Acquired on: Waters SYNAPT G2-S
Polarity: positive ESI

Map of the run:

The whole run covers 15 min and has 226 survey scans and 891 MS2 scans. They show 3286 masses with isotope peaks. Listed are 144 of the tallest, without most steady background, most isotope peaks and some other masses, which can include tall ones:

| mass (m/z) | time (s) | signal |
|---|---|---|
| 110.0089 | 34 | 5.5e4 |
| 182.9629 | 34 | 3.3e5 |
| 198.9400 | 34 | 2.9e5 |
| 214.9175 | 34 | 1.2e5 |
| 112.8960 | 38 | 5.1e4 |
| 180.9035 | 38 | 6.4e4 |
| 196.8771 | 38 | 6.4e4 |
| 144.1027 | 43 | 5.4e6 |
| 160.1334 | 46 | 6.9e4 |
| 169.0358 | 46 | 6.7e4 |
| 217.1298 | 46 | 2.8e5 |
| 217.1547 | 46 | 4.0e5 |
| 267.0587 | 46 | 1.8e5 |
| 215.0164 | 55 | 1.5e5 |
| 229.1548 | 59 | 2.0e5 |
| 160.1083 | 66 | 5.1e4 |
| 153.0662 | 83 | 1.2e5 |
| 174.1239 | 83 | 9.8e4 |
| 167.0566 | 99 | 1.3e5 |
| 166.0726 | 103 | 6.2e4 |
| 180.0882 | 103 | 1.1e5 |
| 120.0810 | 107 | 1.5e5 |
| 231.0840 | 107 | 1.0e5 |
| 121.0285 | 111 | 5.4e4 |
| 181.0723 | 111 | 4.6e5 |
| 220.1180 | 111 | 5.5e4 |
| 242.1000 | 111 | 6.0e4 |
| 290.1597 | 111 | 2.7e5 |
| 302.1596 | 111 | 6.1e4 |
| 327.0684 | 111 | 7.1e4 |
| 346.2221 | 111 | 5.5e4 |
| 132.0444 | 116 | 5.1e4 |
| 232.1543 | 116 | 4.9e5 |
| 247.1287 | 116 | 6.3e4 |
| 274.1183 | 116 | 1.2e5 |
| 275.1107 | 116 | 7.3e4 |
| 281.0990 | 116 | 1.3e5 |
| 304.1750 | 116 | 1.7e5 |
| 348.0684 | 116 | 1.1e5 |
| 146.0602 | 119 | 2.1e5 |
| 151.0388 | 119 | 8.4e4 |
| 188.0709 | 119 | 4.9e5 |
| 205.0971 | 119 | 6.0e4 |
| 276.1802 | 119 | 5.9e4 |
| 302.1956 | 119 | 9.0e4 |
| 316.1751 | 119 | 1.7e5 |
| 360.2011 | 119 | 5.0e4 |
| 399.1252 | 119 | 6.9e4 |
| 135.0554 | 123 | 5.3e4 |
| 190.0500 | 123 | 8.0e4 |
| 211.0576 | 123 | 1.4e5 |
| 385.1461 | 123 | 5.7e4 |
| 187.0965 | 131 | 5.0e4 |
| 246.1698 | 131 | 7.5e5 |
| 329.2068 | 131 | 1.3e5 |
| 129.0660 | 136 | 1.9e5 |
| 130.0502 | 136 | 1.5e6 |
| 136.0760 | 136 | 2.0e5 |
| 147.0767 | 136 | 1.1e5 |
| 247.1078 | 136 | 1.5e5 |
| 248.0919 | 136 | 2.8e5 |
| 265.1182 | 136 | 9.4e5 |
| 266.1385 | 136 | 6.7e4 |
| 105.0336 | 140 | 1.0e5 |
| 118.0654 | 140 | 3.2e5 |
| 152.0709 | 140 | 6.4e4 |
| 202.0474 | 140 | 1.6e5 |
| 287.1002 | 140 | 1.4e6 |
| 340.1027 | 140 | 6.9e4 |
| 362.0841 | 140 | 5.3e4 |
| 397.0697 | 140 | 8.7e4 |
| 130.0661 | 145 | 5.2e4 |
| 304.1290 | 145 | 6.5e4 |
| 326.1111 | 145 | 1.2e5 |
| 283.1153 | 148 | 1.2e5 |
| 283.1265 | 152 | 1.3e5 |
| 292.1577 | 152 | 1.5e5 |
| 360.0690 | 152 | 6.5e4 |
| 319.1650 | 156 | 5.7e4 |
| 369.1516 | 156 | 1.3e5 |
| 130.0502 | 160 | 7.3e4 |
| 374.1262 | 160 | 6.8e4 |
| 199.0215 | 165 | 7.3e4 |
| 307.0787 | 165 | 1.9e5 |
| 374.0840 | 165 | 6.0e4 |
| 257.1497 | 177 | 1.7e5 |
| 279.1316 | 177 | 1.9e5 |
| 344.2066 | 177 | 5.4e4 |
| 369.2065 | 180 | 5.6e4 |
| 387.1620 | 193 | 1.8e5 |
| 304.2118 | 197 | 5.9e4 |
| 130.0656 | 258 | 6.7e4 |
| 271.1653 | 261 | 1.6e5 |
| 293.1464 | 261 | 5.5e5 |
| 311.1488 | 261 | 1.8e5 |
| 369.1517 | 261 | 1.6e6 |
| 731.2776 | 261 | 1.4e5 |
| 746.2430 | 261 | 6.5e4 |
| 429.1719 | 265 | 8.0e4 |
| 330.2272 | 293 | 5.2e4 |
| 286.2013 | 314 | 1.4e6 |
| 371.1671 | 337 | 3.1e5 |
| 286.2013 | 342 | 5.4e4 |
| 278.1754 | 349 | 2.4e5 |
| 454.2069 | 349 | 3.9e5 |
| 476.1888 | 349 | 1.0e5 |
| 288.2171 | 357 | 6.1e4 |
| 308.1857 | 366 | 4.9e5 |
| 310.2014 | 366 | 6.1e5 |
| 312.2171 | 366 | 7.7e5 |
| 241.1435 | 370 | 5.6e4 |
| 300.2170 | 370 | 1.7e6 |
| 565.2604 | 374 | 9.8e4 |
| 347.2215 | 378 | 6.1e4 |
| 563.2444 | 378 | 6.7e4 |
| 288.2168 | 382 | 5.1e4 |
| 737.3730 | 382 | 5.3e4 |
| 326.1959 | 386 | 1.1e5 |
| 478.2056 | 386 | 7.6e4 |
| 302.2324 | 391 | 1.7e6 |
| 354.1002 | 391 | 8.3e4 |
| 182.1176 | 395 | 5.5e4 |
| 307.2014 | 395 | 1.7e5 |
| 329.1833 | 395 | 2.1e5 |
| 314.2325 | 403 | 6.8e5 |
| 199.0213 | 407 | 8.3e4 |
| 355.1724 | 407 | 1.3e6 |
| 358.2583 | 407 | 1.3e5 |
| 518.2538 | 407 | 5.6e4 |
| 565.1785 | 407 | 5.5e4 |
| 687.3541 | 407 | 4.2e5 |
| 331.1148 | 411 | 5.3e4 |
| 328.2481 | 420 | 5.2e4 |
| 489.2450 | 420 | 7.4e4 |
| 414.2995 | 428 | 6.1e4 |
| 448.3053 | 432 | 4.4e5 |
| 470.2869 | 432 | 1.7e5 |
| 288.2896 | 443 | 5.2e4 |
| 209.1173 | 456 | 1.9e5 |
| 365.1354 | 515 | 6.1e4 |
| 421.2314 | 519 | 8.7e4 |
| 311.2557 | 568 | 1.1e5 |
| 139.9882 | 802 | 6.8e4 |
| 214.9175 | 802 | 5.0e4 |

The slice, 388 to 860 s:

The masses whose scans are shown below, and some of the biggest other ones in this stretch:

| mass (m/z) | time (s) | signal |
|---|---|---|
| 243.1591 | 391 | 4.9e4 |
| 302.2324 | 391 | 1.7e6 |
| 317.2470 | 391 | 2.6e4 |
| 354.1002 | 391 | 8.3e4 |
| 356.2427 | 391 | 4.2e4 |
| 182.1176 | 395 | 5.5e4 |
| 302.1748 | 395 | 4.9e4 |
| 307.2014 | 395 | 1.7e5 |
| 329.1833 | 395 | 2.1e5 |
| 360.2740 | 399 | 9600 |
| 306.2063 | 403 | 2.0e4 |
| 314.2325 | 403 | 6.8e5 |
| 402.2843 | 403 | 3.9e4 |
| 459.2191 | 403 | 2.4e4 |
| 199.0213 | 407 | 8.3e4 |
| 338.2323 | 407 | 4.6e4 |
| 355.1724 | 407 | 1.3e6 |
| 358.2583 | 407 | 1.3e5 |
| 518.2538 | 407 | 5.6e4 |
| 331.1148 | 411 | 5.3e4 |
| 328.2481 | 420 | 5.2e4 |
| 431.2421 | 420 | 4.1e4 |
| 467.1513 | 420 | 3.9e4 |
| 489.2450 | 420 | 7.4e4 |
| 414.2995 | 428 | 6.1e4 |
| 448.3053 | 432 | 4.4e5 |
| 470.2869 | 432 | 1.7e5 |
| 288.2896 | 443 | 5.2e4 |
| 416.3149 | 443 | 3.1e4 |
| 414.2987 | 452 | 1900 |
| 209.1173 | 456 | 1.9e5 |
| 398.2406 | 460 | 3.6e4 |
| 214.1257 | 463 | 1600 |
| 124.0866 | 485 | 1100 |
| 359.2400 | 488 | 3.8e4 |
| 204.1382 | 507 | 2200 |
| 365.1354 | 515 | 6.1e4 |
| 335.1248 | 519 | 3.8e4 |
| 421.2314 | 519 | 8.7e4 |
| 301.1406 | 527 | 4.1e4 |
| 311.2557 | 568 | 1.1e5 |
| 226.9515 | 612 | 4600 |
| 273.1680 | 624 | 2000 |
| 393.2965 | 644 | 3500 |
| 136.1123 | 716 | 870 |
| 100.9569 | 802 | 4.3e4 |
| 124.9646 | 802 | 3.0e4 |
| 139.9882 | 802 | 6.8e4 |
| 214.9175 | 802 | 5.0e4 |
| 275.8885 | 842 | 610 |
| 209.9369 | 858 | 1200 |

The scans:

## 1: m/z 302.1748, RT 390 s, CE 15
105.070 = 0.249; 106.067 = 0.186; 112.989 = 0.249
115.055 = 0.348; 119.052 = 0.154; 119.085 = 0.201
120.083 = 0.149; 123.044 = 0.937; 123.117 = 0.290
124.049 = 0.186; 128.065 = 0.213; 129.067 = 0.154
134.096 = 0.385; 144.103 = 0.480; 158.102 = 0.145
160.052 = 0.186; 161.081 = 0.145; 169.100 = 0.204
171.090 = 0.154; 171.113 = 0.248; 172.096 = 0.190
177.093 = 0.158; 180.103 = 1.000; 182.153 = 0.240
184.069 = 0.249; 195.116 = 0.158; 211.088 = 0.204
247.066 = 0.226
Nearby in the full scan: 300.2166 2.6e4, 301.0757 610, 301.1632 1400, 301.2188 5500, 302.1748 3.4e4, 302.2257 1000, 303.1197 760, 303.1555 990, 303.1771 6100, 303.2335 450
Tentative composition C18H24NO3+. (p = 0.57).
Peak formulas, by exact mass:
105.070 C8H9+
115.055 C9H7+
119.085 C9H11+
123.044 C7H7O2+
123.117 C9H15+
134.096 C9H12N+
144.103 C7H14NO2+
169.100 C13H13+
172.096 C8H14NO3+
180.103 C10H14NO2+
182.153 C11H20NO+
195.116 C15H15+

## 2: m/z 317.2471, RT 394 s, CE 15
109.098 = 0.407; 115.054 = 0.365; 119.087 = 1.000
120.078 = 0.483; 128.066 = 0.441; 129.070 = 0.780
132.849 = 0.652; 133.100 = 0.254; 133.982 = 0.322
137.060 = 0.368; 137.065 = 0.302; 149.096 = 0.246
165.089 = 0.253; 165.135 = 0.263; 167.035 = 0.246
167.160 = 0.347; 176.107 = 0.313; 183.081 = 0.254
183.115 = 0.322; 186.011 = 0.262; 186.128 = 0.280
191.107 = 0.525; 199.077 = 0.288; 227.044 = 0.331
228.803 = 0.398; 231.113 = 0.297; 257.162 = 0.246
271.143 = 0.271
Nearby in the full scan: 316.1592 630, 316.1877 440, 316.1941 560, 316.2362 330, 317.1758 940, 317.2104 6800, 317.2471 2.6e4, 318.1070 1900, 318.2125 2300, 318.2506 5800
Tentative composition C21H33O2+. Much of the strong signal is not assigned to this ion.

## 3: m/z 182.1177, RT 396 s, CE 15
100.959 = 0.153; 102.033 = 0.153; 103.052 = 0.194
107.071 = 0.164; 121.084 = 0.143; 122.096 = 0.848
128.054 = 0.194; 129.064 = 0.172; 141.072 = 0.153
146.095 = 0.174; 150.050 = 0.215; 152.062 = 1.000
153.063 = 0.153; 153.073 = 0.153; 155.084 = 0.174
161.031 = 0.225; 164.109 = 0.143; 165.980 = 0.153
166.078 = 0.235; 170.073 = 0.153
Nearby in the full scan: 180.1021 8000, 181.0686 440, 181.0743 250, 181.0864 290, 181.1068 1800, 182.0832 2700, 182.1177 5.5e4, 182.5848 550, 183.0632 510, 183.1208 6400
Tentative composition C10H16NO2+. Much of the strong signal is not assigned to this ion.

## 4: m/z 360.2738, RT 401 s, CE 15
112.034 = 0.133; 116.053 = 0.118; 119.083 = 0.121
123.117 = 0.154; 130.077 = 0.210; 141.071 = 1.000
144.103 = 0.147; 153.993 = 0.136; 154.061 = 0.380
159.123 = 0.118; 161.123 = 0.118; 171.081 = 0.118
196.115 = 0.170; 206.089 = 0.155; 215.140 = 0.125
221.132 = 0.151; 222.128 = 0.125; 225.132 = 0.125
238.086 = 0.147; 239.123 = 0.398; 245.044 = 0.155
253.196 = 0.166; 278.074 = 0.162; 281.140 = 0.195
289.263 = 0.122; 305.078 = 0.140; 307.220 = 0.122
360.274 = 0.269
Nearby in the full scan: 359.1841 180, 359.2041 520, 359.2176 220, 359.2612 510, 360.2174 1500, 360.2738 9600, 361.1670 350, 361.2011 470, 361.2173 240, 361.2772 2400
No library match. No formula scored well. Small ions: 159.123 C6H15N4O+, 144.103 C7H14NO2+, 123.117 C9H15+.

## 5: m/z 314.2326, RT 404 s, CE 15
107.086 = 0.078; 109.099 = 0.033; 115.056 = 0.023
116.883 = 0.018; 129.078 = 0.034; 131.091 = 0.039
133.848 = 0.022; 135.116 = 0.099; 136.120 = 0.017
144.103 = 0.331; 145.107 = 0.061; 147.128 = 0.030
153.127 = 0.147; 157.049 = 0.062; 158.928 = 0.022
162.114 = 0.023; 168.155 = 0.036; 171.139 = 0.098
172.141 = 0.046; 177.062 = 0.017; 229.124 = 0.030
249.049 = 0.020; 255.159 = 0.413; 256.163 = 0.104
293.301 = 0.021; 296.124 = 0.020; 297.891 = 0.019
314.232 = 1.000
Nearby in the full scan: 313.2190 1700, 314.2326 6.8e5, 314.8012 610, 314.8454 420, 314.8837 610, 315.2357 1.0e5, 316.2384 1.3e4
The ion is C17H32NO4+. (p = 1.00). Class: Fatty Acyls.
Peak formulas, by exact mass:
107.086 C8H11+
115.056 C9H7+
135.116 C10H15+
144.103 C7H14NO2+
153.127 C10H17O+
157.049 C7H9O4+
162.114 C7H16NO3+
171.139 C10H19O2+
255.159 C14H23O4+ (loss of C3H9N)
314.232 C17H32NO4+ (precursor)

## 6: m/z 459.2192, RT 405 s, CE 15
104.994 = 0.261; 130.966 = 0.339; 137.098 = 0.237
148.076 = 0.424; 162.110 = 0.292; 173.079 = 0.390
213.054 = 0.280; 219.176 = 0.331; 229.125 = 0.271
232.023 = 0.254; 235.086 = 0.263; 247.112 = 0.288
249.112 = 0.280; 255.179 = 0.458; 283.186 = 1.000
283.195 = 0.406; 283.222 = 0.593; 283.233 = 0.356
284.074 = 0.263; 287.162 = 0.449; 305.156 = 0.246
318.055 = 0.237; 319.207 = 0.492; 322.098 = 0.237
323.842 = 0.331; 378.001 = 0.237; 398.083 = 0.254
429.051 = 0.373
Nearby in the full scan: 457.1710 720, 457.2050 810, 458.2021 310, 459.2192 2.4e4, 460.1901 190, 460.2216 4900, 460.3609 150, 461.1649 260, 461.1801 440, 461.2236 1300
Tentative composition C20H36NaO10+. This scan alone may not settle the call.

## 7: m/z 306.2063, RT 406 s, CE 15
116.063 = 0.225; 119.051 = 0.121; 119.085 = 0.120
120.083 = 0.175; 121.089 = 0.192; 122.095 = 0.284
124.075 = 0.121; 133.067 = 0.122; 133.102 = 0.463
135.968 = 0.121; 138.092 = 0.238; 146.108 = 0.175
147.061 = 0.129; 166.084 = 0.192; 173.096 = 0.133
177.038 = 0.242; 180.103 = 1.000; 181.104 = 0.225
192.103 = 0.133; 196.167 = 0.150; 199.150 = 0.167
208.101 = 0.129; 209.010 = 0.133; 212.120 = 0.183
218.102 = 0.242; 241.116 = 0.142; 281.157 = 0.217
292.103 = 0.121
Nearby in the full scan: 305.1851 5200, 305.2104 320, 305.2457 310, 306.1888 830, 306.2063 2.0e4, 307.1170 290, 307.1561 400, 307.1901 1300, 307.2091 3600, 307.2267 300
Tentative composition C18H28NO3+. (p = 0.54).
Peak formulas, by exact mass:
119.085 C9H11+
124.075 C7H10NO+
133.102 C10H13+
138.092 C8H12NO+
173.096 C12H13O+
180.103 C10H14NO2+
192.103 C11H14NO2+

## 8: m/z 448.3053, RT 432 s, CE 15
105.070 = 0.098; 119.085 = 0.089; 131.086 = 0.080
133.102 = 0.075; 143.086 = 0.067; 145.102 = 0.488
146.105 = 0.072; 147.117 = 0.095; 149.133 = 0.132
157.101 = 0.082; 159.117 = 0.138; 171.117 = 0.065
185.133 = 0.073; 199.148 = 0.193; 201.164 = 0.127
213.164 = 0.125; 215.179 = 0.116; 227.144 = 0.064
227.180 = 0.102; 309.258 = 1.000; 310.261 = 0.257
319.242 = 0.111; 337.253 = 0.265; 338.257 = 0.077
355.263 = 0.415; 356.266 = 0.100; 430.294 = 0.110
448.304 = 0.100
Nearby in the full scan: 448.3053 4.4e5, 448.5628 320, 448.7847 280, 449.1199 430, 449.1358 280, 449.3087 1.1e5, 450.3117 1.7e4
The ion is C26H42NO5+. (p = 1.00). Class: Steroids and steroid derivatives.
Peak formulas, by exact mass:
105.070 C8H9+
119.085 C9H11+
131.086 C10H11+
133.102 C10H13+
143.086 C11H11+
145.102 C11H13+
147.117 C11H15+
149.133 C11H17+
157.101 C12H13+
159.117 C12H15+
171.117 C13H15+
185.133 C14H17+
199.148 C15H19+
201.164 C15H21+
213.164 C16H21+
215.179 C16H23+
227.144 C16H19O+
227.180 C17H23+
309.258 C23H33+
319.242 C24H31+
337.253 C24H33O+
355.263 C24H35O2+ (loss of C2H7NO3)
430.294 C26H40NO4+ (loss of H2O)
448.304 C26H42NO5+ (precursor)

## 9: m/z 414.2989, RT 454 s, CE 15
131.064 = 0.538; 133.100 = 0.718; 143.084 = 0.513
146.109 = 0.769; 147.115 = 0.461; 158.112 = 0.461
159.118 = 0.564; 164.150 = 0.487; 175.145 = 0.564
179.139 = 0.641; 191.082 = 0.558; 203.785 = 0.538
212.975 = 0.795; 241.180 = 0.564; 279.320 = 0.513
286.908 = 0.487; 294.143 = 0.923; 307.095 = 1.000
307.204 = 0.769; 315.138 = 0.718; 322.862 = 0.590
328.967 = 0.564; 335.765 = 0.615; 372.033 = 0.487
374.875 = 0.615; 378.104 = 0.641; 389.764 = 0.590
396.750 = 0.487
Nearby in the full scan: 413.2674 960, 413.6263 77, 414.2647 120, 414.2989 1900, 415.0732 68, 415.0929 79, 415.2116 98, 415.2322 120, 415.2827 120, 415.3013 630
Tentative composition C26H40NO3+. This scan alone may not settle the call. Much of the strong signal is not assigned to this ion.

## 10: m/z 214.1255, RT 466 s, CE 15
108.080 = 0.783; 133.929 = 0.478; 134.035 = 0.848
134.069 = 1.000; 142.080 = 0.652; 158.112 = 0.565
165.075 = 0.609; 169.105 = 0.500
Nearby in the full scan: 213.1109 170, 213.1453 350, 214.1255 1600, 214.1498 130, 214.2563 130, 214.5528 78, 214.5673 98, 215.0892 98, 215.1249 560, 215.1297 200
Tentative composition C11H20NOS+. This scan alone may not settle the call. Much of the strong signal is not assigned to this ion.

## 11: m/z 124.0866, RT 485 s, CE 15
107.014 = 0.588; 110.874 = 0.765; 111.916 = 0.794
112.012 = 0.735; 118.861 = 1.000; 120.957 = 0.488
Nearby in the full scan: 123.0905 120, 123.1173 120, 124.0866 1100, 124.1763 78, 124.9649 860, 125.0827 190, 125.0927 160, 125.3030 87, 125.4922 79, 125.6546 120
Tentative composition C6H10N3+. Much of the strong signal is not assigned to this ion. The spectrum may be mixed.

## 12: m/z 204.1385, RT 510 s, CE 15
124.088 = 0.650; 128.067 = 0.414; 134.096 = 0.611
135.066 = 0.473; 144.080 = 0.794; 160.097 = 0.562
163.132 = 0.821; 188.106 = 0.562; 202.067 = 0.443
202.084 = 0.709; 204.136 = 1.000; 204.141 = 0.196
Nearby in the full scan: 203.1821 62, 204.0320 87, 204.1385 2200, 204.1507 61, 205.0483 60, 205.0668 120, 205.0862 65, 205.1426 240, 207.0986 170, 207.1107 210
Tentative composition C13H18NO+. This scan alone may not settle the call.

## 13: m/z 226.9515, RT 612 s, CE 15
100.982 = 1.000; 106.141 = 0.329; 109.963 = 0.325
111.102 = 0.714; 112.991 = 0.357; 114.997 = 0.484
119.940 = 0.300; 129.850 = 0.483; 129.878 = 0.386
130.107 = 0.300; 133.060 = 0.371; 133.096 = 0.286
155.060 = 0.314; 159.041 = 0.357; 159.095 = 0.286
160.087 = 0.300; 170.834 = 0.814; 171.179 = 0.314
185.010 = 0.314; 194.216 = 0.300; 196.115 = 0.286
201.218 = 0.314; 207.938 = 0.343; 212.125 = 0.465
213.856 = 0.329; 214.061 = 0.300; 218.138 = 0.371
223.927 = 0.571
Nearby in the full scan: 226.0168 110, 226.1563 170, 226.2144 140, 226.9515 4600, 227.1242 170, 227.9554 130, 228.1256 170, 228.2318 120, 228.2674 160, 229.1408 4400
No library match. No formula scored well.

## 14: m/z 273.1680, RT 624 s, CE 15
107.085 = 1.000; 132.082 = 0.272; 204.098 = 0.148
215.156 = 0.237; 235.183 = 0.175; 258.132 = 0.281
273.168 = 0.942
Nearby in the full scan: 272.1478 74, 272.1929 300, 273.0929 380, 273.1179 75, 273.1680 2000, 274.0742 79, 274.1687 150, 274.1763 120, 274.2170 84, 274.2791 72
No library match. Candidate ion formulas, none certain: C18H25S+ 0.23.

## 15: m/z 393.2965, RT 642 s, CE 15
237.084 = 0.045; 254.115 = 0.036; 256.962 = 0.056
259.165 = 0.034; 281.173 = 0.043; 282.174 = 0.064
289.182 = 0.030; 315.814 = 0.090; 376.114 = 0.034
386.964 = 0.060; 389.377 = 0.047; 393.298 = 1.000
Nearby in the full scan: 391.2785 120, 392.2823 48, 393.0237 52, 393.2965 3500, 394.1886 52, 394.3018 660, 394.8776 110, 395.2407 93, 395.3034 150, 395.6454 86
Tentative composition C22H42NaO4+.

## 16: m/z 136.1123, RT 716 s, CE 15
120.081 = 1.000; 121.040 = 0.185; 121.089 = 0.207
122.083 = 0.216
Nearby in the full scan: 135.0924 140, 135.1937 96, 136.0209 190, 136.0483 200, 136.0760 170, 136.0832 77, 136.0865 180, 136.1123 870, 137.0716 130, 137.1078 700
The ion is C9H14N+. (p = 0.97).
Peak formulas, by exact mass:
120.081 C8H10N+ (loss of CH4)

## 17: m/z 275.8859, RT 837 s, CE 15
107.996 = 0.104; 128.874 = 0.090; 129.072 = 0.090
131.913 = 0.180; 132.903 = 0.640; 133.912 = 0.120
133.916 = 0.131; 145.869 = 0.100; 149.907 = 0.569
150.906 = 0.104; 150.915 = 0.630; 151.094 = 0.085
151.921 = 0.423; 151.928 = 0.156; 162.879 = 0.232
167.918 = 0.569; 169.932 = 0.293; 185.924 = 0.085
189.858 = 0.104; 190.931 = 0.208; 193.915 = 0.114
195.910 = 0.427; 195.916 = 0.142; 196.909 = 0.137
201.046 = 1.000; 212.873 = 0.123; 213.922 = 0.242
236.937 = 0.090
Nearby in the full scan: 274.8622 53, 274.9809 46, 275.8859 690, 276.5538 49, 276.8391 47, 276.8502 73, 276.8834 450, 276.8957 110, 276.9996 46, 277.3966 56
Likely inorganic or metal-containing ion. This scan alone may not settle the call. (p = 0.76)

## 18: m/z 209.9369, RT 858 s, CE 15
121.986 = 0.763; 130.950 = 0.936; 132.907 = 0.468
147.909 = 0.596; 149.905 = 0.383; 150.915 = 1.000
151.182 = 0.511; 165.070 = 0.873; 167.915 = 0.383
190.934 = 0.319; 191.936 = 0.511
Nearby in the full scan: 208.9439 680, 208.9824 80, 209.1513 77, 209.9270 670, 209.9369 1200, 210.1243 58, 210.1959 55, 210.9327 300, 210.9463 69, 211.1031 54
Likely inorganic or metal-containing ion. This scan alone may not settle the call. (p = 0.78) The spectrum may be mixed.

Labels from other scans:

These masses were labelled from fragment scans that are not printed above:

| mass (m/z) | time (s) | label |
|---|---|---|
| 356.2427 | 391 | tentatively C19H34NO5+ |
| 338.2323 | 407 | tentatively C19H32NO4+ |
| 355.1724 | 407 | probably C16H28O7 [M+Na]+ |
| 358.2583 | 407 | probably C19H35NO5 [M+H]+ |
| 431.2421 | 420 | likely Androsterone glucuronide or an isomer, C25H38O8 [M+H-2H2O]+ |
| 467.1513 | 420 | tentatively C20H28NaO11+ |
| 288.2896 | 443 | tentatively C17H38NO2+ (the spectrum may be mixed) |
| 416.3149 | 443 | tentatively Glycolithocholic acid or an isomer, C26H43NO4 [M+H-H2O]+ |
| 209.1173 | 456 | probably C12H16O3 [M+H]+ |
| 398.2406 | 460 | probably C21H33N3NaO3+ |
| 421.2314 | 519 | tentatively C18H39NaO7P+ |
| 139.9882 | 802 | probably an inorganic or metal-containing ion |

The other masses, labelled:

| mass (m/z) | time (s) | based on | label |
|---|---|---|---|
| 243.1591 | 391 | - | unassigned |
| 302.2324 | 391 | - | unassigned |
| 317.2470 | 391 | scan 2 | tentatively C21H33O2+ (the spectrum may be mixed) |
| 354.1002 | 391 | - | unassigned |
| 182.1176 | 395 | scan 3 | tentatively C10H16NO2+ (the spectrum may be mixed) |
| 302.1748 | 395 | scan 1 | tentatively C18H24NO3+ |
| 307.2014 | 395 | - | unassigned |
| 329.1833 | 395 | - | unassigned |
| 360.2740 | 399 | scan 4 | unassigned |
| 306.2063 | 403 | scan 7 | tentatively C18H28NO3+ |
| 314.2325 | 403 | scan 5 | C17H32NO4+ |
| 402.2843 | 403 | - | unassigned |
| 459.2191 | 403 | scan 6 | tentatively C20H36NaO10+ |
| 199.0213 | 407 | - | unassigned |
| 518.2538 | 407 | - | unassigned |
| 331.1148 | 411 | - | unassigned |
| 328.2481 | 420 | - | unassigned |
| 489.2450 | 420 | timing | probably [M+Na]+ of the molecule that gives 431.2421 (likely Androsterone glucuronide or an isomer) |
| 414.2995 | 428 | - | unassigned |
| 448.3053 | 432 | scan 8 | C26H42NO5+ |
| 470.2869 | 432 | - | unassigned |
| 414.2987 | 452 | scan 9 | tentatively C26H40NO3+ (the spectrum may be mixed) |
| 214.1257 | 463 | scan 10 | tentatively C11H20NOS+ (the spectrum may be mixed) |
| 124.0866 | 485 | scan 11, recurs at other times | tentatively C6H10N3+ (the spectrum may be mixed) (perhaps background, or a peak's tail) |
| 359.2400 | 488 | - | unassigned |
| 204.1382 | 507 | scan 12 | tentatively C13H18NO+ |
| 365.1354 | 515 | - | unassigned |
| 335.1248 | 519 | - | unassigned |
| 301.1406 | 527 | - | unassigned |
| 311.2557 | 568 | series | probably a PEG-type polymer or detergent, in a series with steps of C2H4O |
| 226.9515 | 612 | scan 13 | unassigned |
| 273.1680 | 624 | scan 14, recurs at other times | unassigned (perhaps background, or a peak's tail) |
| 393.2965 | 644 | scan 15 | tentatively C22H42NaO4+ |
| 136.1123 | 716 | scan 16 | C9H14N+ |
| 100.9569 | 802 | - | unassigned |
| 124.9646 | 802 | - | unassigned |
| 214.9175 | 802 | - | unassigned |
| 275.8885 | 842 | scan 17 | probably an inorganic or metal-containing ion |
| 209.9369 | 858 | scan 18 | probably an inorganic or metal-containing ion |

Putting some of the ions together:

- At 420 s, 2 masses probably come from one molecule, likely Androsterone glucuronide or an isomer (C25H38O8): 431.2421 [M+H-2H2O]+ and 489.2450 [M+Na]+.